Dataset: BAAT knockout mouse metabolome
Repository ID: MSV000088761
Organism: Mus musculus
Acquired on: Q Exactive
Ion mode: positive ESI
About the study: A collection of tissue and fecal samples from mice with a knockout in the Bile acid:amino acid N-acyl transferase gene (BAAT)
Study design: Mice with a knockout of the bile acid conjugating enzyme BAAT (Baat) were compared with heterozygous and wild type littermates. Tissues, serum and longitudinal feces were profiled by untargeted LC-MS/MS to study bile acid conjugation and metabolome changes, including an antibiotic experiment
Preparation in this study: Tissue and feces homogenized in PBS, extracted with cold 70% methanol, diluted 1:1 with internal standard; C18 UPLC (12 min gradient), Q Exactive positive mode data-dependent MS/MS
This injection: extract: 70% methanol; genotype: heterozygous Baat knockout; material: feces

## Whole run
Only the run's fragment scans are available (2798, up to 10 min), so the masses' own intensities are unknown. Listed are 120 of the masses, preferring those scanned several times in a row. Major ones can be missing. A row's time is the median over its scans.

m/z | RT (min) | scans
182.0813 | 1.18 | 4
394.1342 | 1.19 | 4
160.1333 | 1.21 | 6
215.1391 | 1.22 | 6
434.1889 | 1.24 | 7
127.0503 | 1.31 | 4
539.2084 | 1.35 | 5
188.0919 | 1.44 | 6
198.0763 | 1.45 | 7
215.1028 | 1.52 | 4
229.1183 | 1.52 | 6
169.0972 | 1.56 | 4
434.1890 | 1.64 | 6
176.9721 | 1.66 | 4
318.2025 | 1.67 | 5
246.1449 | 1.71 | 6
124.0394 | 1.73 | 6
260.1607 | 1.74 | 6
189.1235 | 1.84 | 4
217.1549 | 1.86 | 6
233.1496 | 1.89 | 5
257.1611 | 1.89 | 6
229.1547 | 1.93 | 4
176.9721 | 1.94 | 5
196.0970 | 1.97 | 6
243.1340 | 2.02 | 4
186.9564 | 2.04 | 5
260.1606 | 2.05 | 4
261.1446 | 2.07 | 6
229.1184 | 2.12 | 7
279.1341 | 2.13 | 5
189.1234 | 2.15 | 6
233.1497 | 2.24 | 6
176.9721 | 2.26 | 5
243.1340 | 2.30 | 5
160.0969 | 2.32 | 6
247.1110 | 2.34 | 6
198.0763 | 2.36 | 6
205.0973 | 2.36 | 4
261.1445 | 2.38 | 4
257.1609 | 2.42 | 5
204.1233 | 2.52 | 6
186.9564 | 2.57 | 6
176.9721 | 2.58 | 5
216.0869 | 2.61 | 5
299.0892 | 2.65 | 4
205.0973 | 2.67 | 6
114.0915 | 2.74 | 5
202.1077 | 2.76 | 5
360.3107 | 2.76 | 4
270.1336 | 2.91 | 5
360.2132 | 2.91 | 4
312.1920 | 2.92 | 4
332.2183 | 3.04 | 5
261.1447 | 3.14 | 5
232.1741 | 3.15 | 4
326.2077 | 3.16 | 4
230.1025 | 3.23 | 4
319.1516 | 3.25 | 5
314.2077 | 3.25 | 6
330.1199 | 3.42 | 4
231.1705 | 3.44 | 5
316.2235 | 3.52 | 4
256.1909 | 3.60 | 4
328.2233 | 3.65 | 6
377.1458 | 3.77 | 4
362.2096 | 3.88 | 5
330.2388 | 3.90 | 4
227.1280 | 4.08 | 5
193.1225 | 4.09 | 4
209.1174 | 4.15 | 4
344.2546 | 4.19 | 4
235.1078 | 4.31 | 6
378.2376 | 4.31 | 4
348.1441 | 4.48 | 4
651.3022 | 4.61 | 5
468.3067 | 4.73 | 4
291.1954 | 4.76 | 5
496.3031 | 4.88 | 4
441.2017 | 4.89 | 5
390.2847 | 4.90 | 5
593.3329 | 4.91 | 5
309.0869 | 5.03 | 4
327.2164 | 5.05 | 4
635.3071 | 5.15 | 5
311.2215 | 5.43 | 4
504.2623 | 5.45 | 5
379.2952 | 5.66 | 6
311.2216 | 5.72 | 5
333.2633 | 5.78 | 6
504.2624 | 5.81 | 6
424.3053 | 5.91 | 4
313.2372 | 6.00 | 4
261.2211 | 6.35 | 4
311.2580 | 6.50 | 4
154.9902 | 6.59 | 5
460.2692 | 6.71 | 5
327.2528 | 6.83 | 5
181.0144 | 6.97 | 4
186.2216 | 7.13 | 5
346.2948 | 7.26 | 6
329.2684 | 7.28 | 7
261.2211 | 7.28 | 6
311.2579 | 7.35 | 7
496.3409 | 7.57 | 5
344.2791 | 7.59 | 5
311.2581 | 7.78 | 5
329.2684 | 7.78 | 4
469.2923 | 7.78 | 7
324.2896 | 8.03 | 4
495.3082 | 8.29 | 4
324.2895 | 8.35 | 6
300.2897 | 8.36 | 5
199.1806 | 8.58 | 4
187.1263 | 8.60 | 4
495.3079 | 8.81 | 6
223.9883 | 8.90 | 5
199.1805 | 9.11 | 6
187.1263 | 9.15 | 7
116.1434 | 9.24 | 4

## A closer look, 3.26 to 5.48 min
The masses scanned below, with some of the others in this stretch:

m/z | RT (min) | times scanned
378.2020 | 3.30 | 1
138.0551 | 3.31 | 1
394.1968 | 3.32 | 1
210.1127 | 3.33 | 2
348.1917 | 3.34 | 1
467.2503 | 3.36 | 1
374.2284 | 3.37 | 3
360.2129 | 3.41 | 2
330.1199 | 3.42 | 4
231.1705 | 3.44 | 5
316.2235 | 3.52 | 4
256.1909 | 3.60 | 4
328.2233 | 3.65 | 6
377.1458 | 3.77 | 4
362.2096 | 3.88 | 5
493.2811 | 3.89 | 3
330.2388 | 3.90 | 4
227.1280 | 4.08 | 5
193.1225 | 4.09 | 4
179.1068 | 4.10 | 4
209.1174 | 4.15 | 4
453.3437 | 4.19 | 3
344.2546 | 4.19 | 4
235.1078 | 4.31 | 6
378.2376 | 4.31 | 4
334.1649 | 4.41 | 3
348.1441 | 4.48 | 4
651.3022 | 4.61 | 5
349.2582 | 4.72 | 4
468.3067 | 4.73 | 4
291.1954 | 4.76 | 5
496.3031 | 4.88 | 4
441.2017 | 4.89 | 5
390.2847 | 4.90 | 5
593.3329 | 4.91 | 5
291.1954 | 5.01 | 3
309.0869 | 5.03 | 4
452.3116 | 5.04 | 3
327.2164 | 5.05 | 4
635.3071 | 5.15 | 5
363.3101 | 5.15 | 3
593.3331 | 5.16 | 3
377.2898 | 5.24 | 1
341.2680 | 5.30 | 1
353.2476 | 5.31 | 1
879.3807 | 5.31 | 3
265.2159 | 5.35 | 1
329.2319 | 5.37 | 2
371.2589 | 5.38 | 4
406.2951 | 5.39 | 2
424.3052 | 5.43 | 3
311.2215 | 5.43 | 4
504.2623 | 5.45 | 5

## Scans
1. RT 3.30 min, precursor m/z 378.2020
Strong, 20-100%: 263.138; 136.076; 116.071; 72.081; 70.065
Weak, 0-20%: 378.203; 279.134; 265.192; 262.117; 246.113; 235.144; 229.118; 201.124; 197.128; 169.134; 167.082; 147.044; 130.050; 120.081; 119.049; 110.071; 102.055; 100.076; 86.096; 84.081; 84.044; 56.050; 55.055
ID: Tentatively Val-Tyr-Pro, CC(C)C(N)C(=O)NC(Cc1ccc(O)cc1)C(=O)N1CCCC1C(=O)O or a related isomer (C19H27N3O5, [M+H]+). Class: Carboxylic acids and derivatives. A better scan would help confirm this.
Candidates for C19H27N3O5 [M+H]+, with the chance of each:
Val-Tyr-Pro, CC(C)C(N)C(=O)NC(Cc1ccc(O)cc1)C(=O)N1CCCC1C(=O)O 20%
Tyr-Val-Pro, CC(C)C(NC(=O)C(N)Cc1ccc(O)cc1)C(=O)N1CCCC1C(=O)O 17%
something else 63%
Peaks:
m/z 55.055 C4H7+
m/z 56.050 C3H6N+
m/z 70.065 C4H8N+
m/z 72.081 C4H10N+
m/z 84.044 C4H6NO+
m/z 84.081 C5H10N+
m/z 86.096 C5H12N+
m/z 100.076 C5H10NO+
m/z 102.055 C4H8NO2+
m/z 110.071 C5H8N3+
m/z 116.071 C5H10NO2+
m/z 119.049 C8H7O+
m/z 120.081 C8H10N+
m/z 130.050 C5H8NO3+
m/z 136.076 C8H10NO+
m/z 147.044 C9H7O2+
m/z 167.082 C8H11N2O2+
m/z 169.134 C9H17N2O+
m/z 197.128 C10H17N2O2+
m/z 201.124 C9H17N2O3+
m/z 229.118 C10H17N2O4+
m/z 235.144 C13H19N2O2+
m/z 246.113 C14H16NO3+
m/z 263.138 C14H19N2O3+
m/z 265.192 C15H25N2O2+
m/z 279.134 C14H19N2O4+
m/z 378.203 C19H28N3O5+ precursor

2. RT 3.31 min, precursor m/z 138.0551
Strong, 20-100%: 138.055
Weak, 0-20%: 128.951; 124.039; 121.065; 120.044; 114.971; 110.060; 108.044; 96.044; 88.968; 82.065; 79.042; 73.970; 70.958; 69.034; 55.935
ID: Ion formula C7H8NO2+; adduct and structure open.

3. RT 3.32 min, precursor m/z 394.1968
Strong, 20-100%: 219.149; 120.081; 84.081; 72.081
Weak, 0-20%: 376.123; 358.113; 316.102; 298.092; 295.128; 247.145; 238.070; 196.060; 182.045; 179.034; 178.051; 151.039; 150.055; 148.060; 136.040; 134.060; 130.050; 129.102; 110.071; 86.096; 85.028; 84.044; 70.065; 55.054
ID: Tentatively Val-Phe-Glu, CC(C)C(N)C(=O)NC(Cc1ccccc1)C(=O)NC(CCC(=O)O)C(=O)O or a related isomer (C19H27N3O6, [M+H]+).
Peaks:
m/z 55.054 C4H7+
m/z 70.065 C4H8N+
m/z 72.081 C4H10N+
m/z 84.044 C4H6NO+
m/z 84.081 C5H10N+
m/z 86.096 C5H12N+
m/z 120.081 C8H10N+
m/z 129.102 C6H13N2O+
m/z 136.040 C7H6NO2+
m/z 148.060 C5H10NO4+
m/z 150.055 C8H8NO2+
m/z 151.039 C8H7O3+
m/z 178.051 C9H8NO3+
m/z 179.034 C9H7O4+
m/z 182.045 C8H8NO4+
m/z 196.060 C9H10NO4+
m/z 219.149 C13H19N2O+
m/z 247.145 C14H19N2O2+
m/z 295.128 C14H19N2O5+

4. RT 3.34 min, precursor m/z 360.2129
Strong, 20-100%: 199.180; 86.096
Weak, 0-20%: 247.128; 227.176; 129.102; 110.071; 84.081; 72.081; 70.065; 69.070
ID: C16H30N3O6+; most likely C16H29N3O6 as [M+H]+. No structure assigned.
Candidates for C16H29N3O6 [M+H]+, with the chance of each:
Ile-Ile-Asp, CCC(C)C(N)C(=O)NC(C(=O)NC(CC(=O)O)C(=O)O)C(C)CC 11%
Ile-Leu-Asp, CCC(C)C(N)C(=O)NC(CC(C)C)C(=O)NC(CC(=O)O)C(=O)O 9%
Leu-Ile-Asp, CCC(C)C(NC(=O)C(N)CC(C)C)C(=O)NC(CC(=O)O)C(=O)O 8%
Leu-Leu-Asp, CC(C)CC(N)C(=O)NC(CC(C)C)C(=O)NC(CC(=O)O)C(=O)O 6%
something else 66%
Peaks:
m/z 69.070 C5H9+
m/z 70.065 C4H8N+
m/z 72.081 C4H10N+
m/z 84.081 C5H10N+
m/z 86.096 C5H12N+
m/z 110.071 C5H8N3+
m/z 129.102 C6H13N2O+
m/z 199.180 C11H23N2O+
m/z 227.176 C12H23N2O2+
m/z 247.128 C10H19N2O5+

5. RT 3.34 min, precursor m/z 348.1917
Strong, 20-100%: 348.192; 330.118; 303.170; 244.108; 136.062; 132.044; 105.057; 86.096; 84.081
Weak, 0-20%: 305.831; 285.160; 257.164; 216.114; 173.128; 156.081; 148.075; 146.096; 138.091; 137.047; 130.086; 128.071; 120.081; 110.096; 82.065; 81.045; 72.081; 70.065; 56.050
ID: Best ion formula, uncertain: C18H26N3O4+. This ion alone may not settle the call.
Peaks:
m/z 56.050 C3H6N+
m/z 70.065 C4H8N+
m/z 72.081 C4H10N+
m/z 81.045 C4H5N2+
m/z 82.065 C5H8N+
m/z 84.081 C5H10N+
m/z 86.096 C5H12N+
m/z 105.057 C7H7N+•
m/z 110.096 C7H12N+
m/z 120.081 C8H10N+
m/z 128.071 C6H10NO2+
m/z 130.086 C6H12NO2+
m/z 132.044 C8H6NO+
m/z 138.091 C8H12NO+
m/z 146.096 C10H12N+
m/z 148.075 C9H10NO+
m/z 156.081 C11H10N+
m/z 173.128 C8H17N2O2+
m/z 216.114 C12H14N3O+
m/z 244.108 C13H14N3O2+
m/z 257.164 C16H21N2O+
m/z 285.160 C17H21N2O2+
m/z 303.170 C17H23N2O3+
m/z 348.192 C18H26N3O4+ precursor

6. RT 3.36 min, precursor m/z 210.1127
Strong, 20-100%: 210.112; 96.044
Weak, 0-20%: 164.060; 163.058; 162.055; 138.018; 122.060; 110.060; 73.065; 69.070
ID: Best ion formula, uncertain: C11H16NO3+.
Candidates for C11H15NO3 [M+H]+, with the chance of each:
2-(3-hydroxypyridin-1-ium-1-yl)-4-methylpentanoate, CC(C)CC(C(=O)[O-])[n+]1cccc(O)c1 14%
something else 86%
Peaks:
m/z 69.070 C5H9+
m/z 73.065 C4H9O+
m/z 96.044 C5H6NO+
m/z 110.060 C6H8NO+
m/z 162.055 C9H8NO2+
m/z 210.112 C11H16NO3+ precursor

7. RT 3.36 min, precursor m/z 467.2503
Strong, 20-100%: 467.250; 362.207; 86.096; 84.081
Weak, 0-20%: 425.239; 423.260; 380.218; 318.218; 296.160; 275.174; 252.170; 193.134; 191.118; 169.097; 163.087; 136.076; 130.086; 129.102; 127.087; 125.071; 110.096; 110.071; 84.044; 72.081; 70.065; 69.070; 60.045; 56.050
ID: Best ion formula, uncertain: C22H35N4O7+.
Candidates for C22H34N4O7 [M+H]+, with the chance of each:
CC(=O)NC(CCCCN=c1ccn(CCCCC(NC(C)=O)C(=O)O)c(C)c1O)C(=O)O 11%
something else 89%
Peaks:
m/z 56.050 C3H6N+
m/z 60.045 C2H6NO+
m/z 69.070 C5H9+
m/z 70.065 C4H8N+
m/z 72.081 C4H10N+
m/z 84.044 C4H6NO+
m/z 84.081 C5H10N+
m/z 86.096 C5H12N+
m/z 110.071 C5H8N3+
m/z 110.096 C7H12N+
m/z 125.071 C6H9N2O+
m/z 127.087 C6H11N2O+
m/z 129.102 C6H13N2O+
m/z 130.086 C6H12NO2+
m/z 136.076 C8H10NO+
m/z 163.087 C9H11N2O+
m/z 169.097 C8H13N2O2+
m/z 191.118 C11H15N2O+
m/z 193.134 C11H17N2O+
m/z 252.170 C13H22N3O2+
m/z 275.174 C16H23N2O2+
m/z 296.160 C14H22N3O4+
m/z 318.218 C18H28N3O2+
m/z 362.207 C19H28N3O4+
m/z 380.218 C19H30N3O5+
m/z 423.260 C21H35N4O5+
m/z 425.239 C20H33N4O6+
m/z 467.250 C22H35N4O7+ precursor

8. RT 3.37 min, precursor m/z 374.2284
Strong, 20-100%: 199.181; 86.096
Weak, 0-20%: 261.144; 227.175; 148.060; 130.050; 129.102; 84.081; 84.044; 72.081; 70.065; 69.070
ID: Tentatively Ile-Ile-Glu, CCC(C)C(N)C(=O)NC(C(=O)NC(CCC(=O)O)C(=O)O)C(C)CC or a related isomer (C17H31N3O6, [M+H]+).
Candidates for C17H31N3O6 [M+H]+, with the chance of each:
Ile-Ile-Glu, CCC(C)C(N)C(=O)NC(C(=O)NC(CCC(=O)O)C(=O)O)C(C)CC 17%
Leu-Leu-Glu, CC(C)CC(N)C(=O)NC(CC(C)C)C(=O)NC(CCC(=O)O)C(=O)O 10%
Ile-Leu-Glu, CCC(C)C(N)C(=O)NC(CC(C)C)C(=O)NC(CCC(=O)O)C(=O)O 7%
Leu-Ile-Glu, CCC(C)C(NC(=O)C(N)CC(C)C)C(=O)NC(CCC(=O)O)C(=O)O 5%
something else 61%
Peaks:
m/z 69.070 C5H9+
m/z 72.081 C4H10N+
m/z 84.081 C5H10N+
m/z 86.096 C5H12N+
m/z 129.102 C6H13N2O+
m/z 148.060 C5H10NO4+
m/z 199.181 C11H23N2O+
m/z 227.175 C12H23N2O2+
m/z 261.144 C11H21N2O5+

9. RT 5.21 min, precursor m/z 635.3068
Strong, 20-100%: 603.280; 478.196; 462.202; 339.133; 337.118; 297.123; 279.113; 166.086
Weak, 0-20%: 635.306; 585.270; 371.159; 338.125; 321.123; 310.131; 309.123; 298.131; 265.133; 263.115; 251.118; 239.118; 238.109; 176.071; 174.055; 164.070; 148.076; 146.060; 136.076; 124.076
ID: C34H43N4O8+; most likely C34H42N4O8 as [M+H]+. No structure assigned.
Candidates for C34H42N4O8 [M+H]+, with the chance of each:
CCC1=C(C)C(=O)NC1Cc1[nH]c2c(c1C)C(=O)C(C(=O)OC)C2c1[nH]c(CC2NC(=O)C(CCO)=C2C)c(C)c1CCC(=O)O (in silico) 7%
C=CC1=C(C)C(Cc2[nH]c(C3c4[nH]c(CC5NC(=O)C(C)C5CCO)c(C)c4C(=O)C3C(=O)OC)c(CCC(=O)O)c2C)NC1=O (in silico) 3%
something else 90%
Peaks:
m/z 124.076 C7H10NO+
m/z 136.076 C8H10NO+
m/z 146.060 C9H8NO+
m/z 148.076 C9H10NO+
m/z 164.070 C9H10NO2+
m/z 166.086 C9H12NO2+
m/z 174.055 C10H8NO2+
m/z 176.071 C10H10NO2+
m/z 239.118 C15H15N2O+
m/z 251.118 C16H15N2O+
m/z 265.133 C17H17N2O+
m/z 279.113 C17H15N2O2+
m/z 297.123 C17H17N2O3+
m/z 309.123 C18H17N2O3+
m/z 310.131 C18H18N2O3+•
m/z 321.123 C19H17N2O3+
m/z 337.118 C19H17N2O4+
m/z 338.125 C19H18N2O4+•
m/z 339.133 C19H19N2O4+
m/z 371.159 C20H23N2O5+
m/z 462.202 C26H28N3O5+
m/z 478.196 C26H28N3O6+
m/z 585.270 C33H37N4O6+
m/z 603.280 C33H39N4O7+
m/z 635.306 C34H43N4O8+ precursor

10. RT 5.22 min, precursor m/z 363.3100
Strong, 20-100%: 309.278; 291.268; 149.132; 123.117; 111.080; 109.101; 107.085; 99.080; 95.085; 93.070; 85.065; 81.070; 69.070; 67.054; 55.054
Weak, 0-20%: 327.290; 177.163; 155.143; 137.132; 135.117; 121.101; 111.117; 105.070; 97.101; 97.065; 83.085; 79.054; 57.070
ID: C20H43O5+; most likely C20H42O5 as [M+H]+. No structure assigned.
Peaks:
m/z 55.054 C4H7+
m/z 57.070 C4H9+
m/z 67.054 C5H7+
m/z 69.070 C5H9+
m/z 79.054 C6H7+
m/z 81.070 C6H9+
m/z 83.085 C6H11+
m/z 85.065 C5H9O+
m/z 93.070 C7H9+
m/z 95.085 C7H11+
m/z 97.065 C6H9O+
m/z 97.101 C7H13+
m/z 99.080 C6H11O+
m/z 105.070 C8H9+
m/z 107.085 C8H11+
m/z 109.101 C8H13+
m/z 111.080 C7H11O+
m/z 111.117 C8H15+
m/z 121.101 C9H13+
m/z 123.117 C9H15+
m/z 135.117 C10H15+
m/z 137.132 C10H17+
m/z 149.132 C11H17+
m/z 155.143 C10H19O+
m/z 177.163 C13H21+
m/z 291.268 C20H35O+
m/z 309.278 C20H37O2+
m/z 327.290 C20H39O3+

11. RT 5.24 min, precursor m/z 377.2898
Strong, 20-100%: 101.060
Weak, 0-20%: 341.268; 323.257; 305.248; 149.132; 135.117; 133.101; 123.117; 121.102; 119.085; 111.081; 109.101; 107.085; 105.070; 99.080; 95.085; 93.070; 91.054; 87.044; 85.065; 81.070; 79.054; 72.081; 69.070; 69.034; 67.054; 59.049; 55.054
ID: C20H41O6+; most likely C20H40O6 as [M+H]+. No structure assigned.
Peaks:
m/z 55.054 C4H7+
m/z 59.049 C3H7O+
m/z 67.054 C5H7+
m/z 69.034 C4H5O+
m/z 69.070 C5H9+
m/z 79.054 C6H7+
m/z 81.070 C6H9+
m/z 85.065 C5H9O+
m/z 87.044 C4H7O2+
m/z 91.054 C7H7+
m/z 93.070 C7H9+
m/z 95.085 C7H11+
m/z 99.080 C6H11O+
m/z 101.060 C5H9O2+
m/z 105.070 C8H9+
m/z 107.085 C8H11+
m/z 109.101 C8H13+
m/z 111.081 C7H11O+
m/z 119.085 C9H11+
m/z 121.102 C9H13+
m/z 123.117 C9H15+
m/z 135.117 C10H15+
m/z 149.132 C11H17+
m/z 305.248 C20H33O2+
m/z 323.257 C20H35O3+
m/z 341.268 C20H37O4+

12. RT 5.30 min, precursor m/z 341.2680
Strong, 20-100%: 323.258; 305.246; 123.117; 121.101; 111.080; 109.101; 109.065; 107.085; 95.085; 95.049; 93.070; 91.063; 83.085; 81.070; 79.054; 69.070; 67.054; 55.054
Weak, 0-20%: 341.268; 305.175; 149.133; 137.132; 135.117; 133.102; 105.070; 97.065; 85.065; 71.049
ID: Comes out with scan 11, and together they fit one molecule, C20H40O6, as [M+H]+ there and [M+H-2H2O]+ here. So this ion is probably C20H37O4+.
Peaks:
m/z 55.054 C4H7+
m/z 67.054 C5H7+
m/z 69.070 C5H9+
m/z 71.049 C4H7O+
m/z 79.054 C6H7+
m/z 81.070 C6H9+
m/z 83.085 C6H11+
m/z 85.065 C5H9O+
m/z 93.070 C7H9+
m/z 95.049 C6H7O+
m/z 95.085 C7H11+
m/z 97.065 C6H9O+
m/z 105.070 C8H9+
m/z 107.085 C8H11+
m/z 109.065 C7H9O+
m/z 109.101 C8H13+
m/z 111.080 C7H11O+
m/z 121.101 C9H13+
m/z 123.117 C9H15+
m/z 133.102 C10H13+
m/z 135.117 C10H15+
m/z 137.132 C10H17+
m/z 149.133 C11H17+
m/z 341.268 C20H37O4+ precursor

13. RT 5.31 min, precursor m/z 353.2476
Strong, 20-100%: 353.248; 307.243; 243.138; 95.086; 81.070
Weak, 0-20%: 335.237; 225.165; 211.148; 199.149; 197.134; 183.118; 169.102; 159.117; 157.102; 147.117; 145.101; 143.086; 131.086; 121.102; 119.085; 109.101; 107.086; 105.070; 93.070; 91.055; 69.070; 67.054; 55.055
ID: Ion formula C24H33O2+; adduct and structure open.
Peaks:
m/z 55.055 C4H7+
m/z 67.054 C5H7+
m/z 69.070 C5H9+
m/z 81.070 C6H9+
m/z 91.055 C7H7+
m/z 93.070 C7H9+
m/z 95.086 C7H11+
m/z 105.070 C8H9+
m/z 107.086 C8H11+
m/z 109.101 C8H13+
m/z 119.085 C9H11+
m/z 121.102 C9H13+
m/z 131.086 C10H11+
m/z 143.086 C11H11+
m/z 145.101 C11H13+
m/z 147.117 C11H15+
m/z 157.102 C12H13+
m/z 159.117 C12H15+
m/z 199.149 C15H19+
m/z 211.148 C16H19+
m/z 225.165 C17H21+
m/z 243.138 C16H19O2+
m/z 307.243 C23H31+
m/z 335.237 C24H31O+
m/z 353.248 C24H33O2+ precursor

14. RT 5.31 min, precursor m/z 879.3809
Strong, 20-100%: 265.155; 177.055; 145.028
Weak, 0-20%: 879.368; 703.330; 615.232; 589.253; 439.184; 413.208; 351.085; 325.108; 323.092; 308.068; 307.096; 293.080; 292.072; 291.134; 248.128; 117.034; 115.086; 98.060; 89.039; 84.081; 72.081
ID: C48H55N4O12+; most likely C48H54N4O12 as [M+H]+. No structure assigned.
Candidates for C48H54N4O12 [M+H]+, with the chance of each:
COc1cc(C=CC(=O)NCCCCNC(=O)C=Cc2cc(OC)c3c(c2)C(C(=O)NCCCCNC(=O)C=Cc2ccc(O)c(OC)c2)C(c2ccc(O)c(OC)c2)O3)ccc1O (in silico) 14%
something else 86%
Peaks:
m/z 72.081 C4H10N+
m/z 98.060 C5H8NO+
m/z 117.034 C8H5O+
m/z 145.028 C9H5O2+
m/z 177.055 C10H9O3+
m/z 265.155 C14H21N2O3+
m/z 291.134 C15H19N2O4+
m/z 292.072 C16H10N3O3+
m/z 293.080 C18H13O4+
m/z 307.096 C19H15O4+
m/z 413.208 C23H29N2O5+
m/z 439.184 C21H29NO9+•
m/z 589.253 C33H37N2O8+
m/z 615.232 C34H35N2O9+

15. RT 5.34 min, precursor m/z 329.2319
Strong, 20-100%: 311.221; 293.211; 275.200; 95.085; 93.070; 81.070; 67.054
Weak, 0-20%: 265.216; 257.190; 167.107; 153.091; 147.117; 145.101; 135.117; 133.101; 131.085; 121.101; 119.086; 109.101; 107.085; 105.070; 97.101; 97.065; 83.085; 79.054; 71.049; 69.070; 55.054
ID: Ion formula C18H33O5+; adduct and structure open.
Peaks:
m/z 55.054 C4H7+
m/z 67.054 C5H7+
m/z 69.070 C5H9+
m/z 71.049 C4H7O+
m/z 79.054 C6H7+
m/z 81.070 C6H9+
m/z 83.085 C6H11+
m/z 93.070 C7H9+
m/z 95.085 C7H11+
m/z 97.065 C6H9O+
m/z 97.101 C7H13+
m/z 105.070 C8H9+
m/z 107.085 C8H11+
m/z 109.101 C8H13+
m/z 119.086 C9H11+
m/z 121.101 C9H13+
m/z 131.085 C10H11+
m/z 133.101 C10H13+
m/z 135.117 C10H15+
m/z 145.101 C11H13+
m/z 147.117 C11H15+
m/z 153.091 C9H13O2+
m/z 167.107 C10H15O2+
m/z 257.190 C18H25O+
m/z 265.216 C17H29O2+
m/z 275.200 C18H27O2+
m/z 293.211 C18H29O3+
m/z 311.221 C18H31O4+

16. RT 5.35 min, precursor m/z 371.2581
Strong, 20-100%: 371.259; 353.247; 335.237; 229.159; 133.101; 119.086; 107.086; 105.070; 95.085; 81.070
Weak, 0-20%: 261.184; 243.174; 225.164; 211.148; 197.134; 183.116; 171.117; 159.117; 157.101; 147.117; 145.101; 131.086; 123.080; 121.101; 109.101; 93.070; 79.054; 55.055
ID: Best ion formula, uncertain: C24H35O3+. May be an in-source fragment.
Peaks:
m/z 55.055 C4H7+
m/z 79.054 C6H7+
m/z 81.070 C6H9+
m/z 93.070 C7H9+
m/z 95.085 C7H11+
m/z 105.070 C8H9+
m/z 107.086 C8H11+
m/z 109.101 C8H13+
m/z 119.086 C9H11+
m/z 121.101 C9H13+
m/z 123.080 C8H11O+
m/z 131.086 C10H11+
m/z 133.101 C10H13+
m/z 145.101 C11H13+
m/z 147.117 C11H15+
m/z 157.101 C12H13+
m/z 159.117 C12H15+
m/z 171.117 C13H15+
m/z 183.116 C14H15+
m/z 211.148 C16H19+
m/z 225.164 C17H21+
m/z 229.159 C16H21O+
m/z 243.174 C17H23O+
m/z 261.184 C17H25O2+
m/z 335.237 C24H31O+
m/z 353.247 C24H33O2+
m/z 371.259 C24H35O3+ precursor

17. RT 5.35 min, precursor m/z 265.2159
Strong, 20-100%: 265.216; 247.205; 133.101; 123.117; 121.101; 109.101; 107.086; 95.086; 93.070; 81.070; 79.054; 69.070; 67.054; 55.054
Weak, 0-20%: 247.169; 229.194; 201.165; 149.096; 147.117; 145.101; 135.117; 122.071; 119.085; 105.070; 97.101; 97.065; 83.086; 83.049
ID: Ion formula C17H29O2+; adduct and structure open.
Peaks:
m/z 55.054 C4H7+
m/z 67.054 C5H7+
m/z 69.070 C5H9+
m/z 79.054 C6H7+
m/z 81.070 C6H9+
m/z 83.049 C5H7O+
m/z 83.086 C6H11+
m/z 93.070 C7H9+
m/z 95.086 C7H11+
m/z 97.065 C6H9O+
m/z 97.101 C7H13+
m/z 105.070 C8H9+
m/z 107.086 C8H11+
m/z 109.101 C8H13+
m/z 119.085 C9H11+
m/z 121.101 C9H13+
m/z 123.117 C9H15+
m/z 133.101 C10H13+
m/z 135.117 C10H15+
m/z 145.101 C11H13+
m/z 147.117 C11H15+
m/z 149.096 C10H13O+
m/z 229.194 C17H25+
m/z 247.205 C17H27O+
m/z 265.216 C17H29O2+ precursor

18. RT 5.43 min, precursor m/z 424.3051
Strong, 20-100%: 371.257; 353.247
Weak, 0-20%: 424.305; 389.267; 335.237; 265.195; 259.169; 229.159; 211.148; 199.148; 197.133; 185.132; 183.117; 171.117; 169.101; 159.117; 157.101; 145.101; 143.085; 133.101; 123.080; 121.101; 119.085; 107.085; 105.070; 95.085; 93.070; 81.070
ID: Neutral formula C24H38O5 ([M+NH4]+); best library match 3-Dehydrocholic acid, SMILES CC(CCC(=O)O)C1CCC2C3C(O)CC4CC(=O)CCC4(C)C3CC(O)C12C.
Peaks:
m/z 81.070 C6H9+
m/z 93.070 C7H9+
m/z 95.085 C7H11+
m/z 105.070 C8H9+
m/z 107.085 C8H11+
m/z 119.085 C9H11+
m/z 121.101 C9H13+
m/z 123.080 C8H11O+
m/z 133.101 C10H13+
m/z 143.085 C11H11+
m/z 145.101 C11H13+
m/z 157.101 C12H13+
m/z 159.117 C12H15+
m/z 169.101 C13H13+
m/z 171.117 C13H15+
m/z 183.117 C14H15+
m/z 185.132 C14H17+
m/z 197.133 C15H17+
m/z 199.148 C15H19+
m/z 211.148 C16H19+
m/z 335.237 C24H31O+
m/z 353.247 C24H33O2+
m/z 371.257 C24H35O3+
m/z 424.305 C24H42NO5+ precursor

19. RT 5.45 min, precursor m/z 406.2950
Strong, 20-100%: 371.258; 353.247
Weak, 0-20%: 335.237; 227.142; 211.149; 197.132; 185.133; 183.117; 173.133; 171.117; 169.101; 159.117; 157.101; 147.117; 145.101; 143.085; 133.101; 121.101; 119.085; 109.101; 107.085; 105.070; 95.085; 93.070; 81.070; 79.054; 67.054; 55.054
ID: Ion formula C24H40NO4+; adduct and structure open. Class: Steroids and steroid derivatives.
Peaks:
m/z 55.054 C4H7+
m/z 67.054 C5H7+
m/z 79.054 C6H7+
m/z 81.070 C6H9+
m/z 93.070 C7H9+
m/z 95.085 C7H11+
m/z 105.070 C8H9+
m/z 107.085 C8H11+
m/z 109.101 C8H13+
m/z 119.085 C9H11+
m/z 121.101 C9H13+
m/z 133.101 C10H13+
m/z 143.085 C11H11+
m/z 145.101 C11H13+
m/z 147.117 C11H15+
m/z 157.101 C12H13+
m/z 159.117 C12H15+
m/z 169.101 C13H13+
m/z 171.117 C13H15+
m/z 183.117 C14H15+
m/z 185.133 C14H17+
m/z 197.132 C15H17+
m/z 211.149 C16H19+
m/z 335.237 C24H31O+
m/z 353.247 C24H33O2+
m/z 371.258 C24H35O3+

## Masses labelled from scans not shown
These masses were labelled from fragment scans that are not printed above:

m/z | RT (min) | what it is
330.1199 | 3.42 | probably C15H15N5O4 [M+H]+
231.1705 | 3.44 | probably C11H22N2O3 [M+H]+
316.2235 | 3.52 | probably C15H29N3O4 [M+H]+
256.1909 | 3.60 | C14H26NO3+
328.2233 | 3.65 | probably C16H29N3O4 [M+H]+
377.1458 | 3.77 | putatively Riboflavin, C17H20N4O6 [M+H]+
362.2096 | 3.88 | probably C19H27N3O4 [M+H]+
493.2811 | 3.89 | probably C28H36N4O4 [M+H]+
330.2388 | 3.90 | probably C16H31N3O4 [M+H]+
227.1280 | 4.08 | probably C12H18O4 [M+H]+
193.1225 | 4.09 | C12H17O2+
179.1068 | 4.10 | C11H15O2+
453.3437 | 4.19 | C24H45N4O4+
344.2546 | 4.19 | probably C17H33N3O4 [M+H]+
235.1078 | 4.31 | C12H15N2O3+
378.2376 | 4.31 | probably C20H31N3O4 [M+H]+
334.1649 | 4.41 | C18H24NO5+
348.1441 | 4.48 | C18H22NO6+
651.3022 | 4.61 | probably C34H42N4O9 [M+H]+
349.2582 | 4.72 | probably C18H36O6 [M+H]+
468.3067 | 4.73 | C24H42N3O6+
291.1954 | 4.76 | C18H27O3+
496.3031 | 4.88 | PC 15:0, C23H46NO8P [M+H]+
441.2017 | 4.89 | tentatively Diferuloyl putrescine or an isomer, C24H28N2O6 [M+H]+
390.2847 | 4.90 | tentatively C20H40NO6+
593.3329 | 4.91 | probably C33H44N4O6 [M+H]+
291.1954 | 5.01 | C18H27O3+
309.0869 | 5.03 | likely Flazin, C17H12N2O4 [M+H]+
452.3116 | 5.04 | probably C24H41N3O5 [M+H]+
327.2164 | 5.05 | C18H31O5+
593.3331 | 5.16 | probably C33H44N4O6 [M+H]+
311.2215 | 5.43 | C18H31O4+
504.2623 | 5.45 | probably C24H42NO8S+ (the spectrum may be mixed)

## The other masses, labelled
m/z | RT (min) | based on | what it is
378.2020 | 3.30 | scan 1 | tentatively Val-Tyr-Pro or an isomer, C19H27N3O5 [M+H]+
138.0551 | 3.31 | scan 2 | probably C7H8NO2+
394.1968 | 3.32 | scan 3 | tentatively Val-Phe-Glu or an isomer, C19H27N3O6 [M+H]+
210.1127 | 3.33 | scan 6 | tentatively C11H16NO3+
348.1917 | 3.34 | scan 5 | tentatively C18H26N3O4+
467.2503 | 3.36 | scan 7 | tentatively C22H35N4O7+
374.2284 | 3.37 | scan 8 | tentatively Ile-Ile-Glu or an isomer, C17H31N3O6 [M+H]+
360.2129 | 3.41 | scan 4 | probably C16H29N3O6 [M+H]+
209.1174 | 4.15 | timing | probably [M+H-H2O]+ of the molecule that gives 227.1280 (C12H18O4)
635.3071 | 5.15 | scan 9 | probably C34H42N4O8 [M+H]+
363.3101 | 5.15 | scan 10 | probably C20H42O5 [M+H]+
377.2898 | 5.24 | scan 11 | probably C20H40O6 [M+H]+
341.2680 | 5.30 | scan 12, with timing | probably [M+H-2H2O]+ of the molecule that gives 377.2898 (C20H40O6)
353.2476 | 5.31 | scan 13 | C24H33O2+
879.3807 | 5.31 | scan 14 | probably C48H54N4O12 [M+H]+
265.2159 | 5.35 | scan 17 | C17H29O2+
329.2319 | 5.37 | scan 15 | C18H33O5+
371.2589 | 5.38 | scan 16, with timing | probably [M+H-2H2O]+ of the molecule that gives 424.3052 (putatively 3-Dehydrocholic acid)
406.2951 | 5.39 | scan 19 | C24H40NO4+
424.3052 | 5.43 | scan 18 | putatively 3-Dehydrocholic acid, C24H38O5 [M+NH4]+

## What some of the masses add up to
- At 4.08 min, 2 masses probably come from one molecule, C12H18O4: 227.1280 [M+H]+ and 209.1174 [M+H-H2O]+.
- At 5.24 min, 2 masses probably come from one molecule, C20H40O6: 377.2898 [M+H]+ and 341.2680 [M+H-2H2O]+.
- At 5.43 min, 2 masses probably come from one molecule, putatively 3-Dehydrocholic acid (C24H38O5): 424.3052 [M+NH4]+ and 371.2589 [M+H-2H2O]+.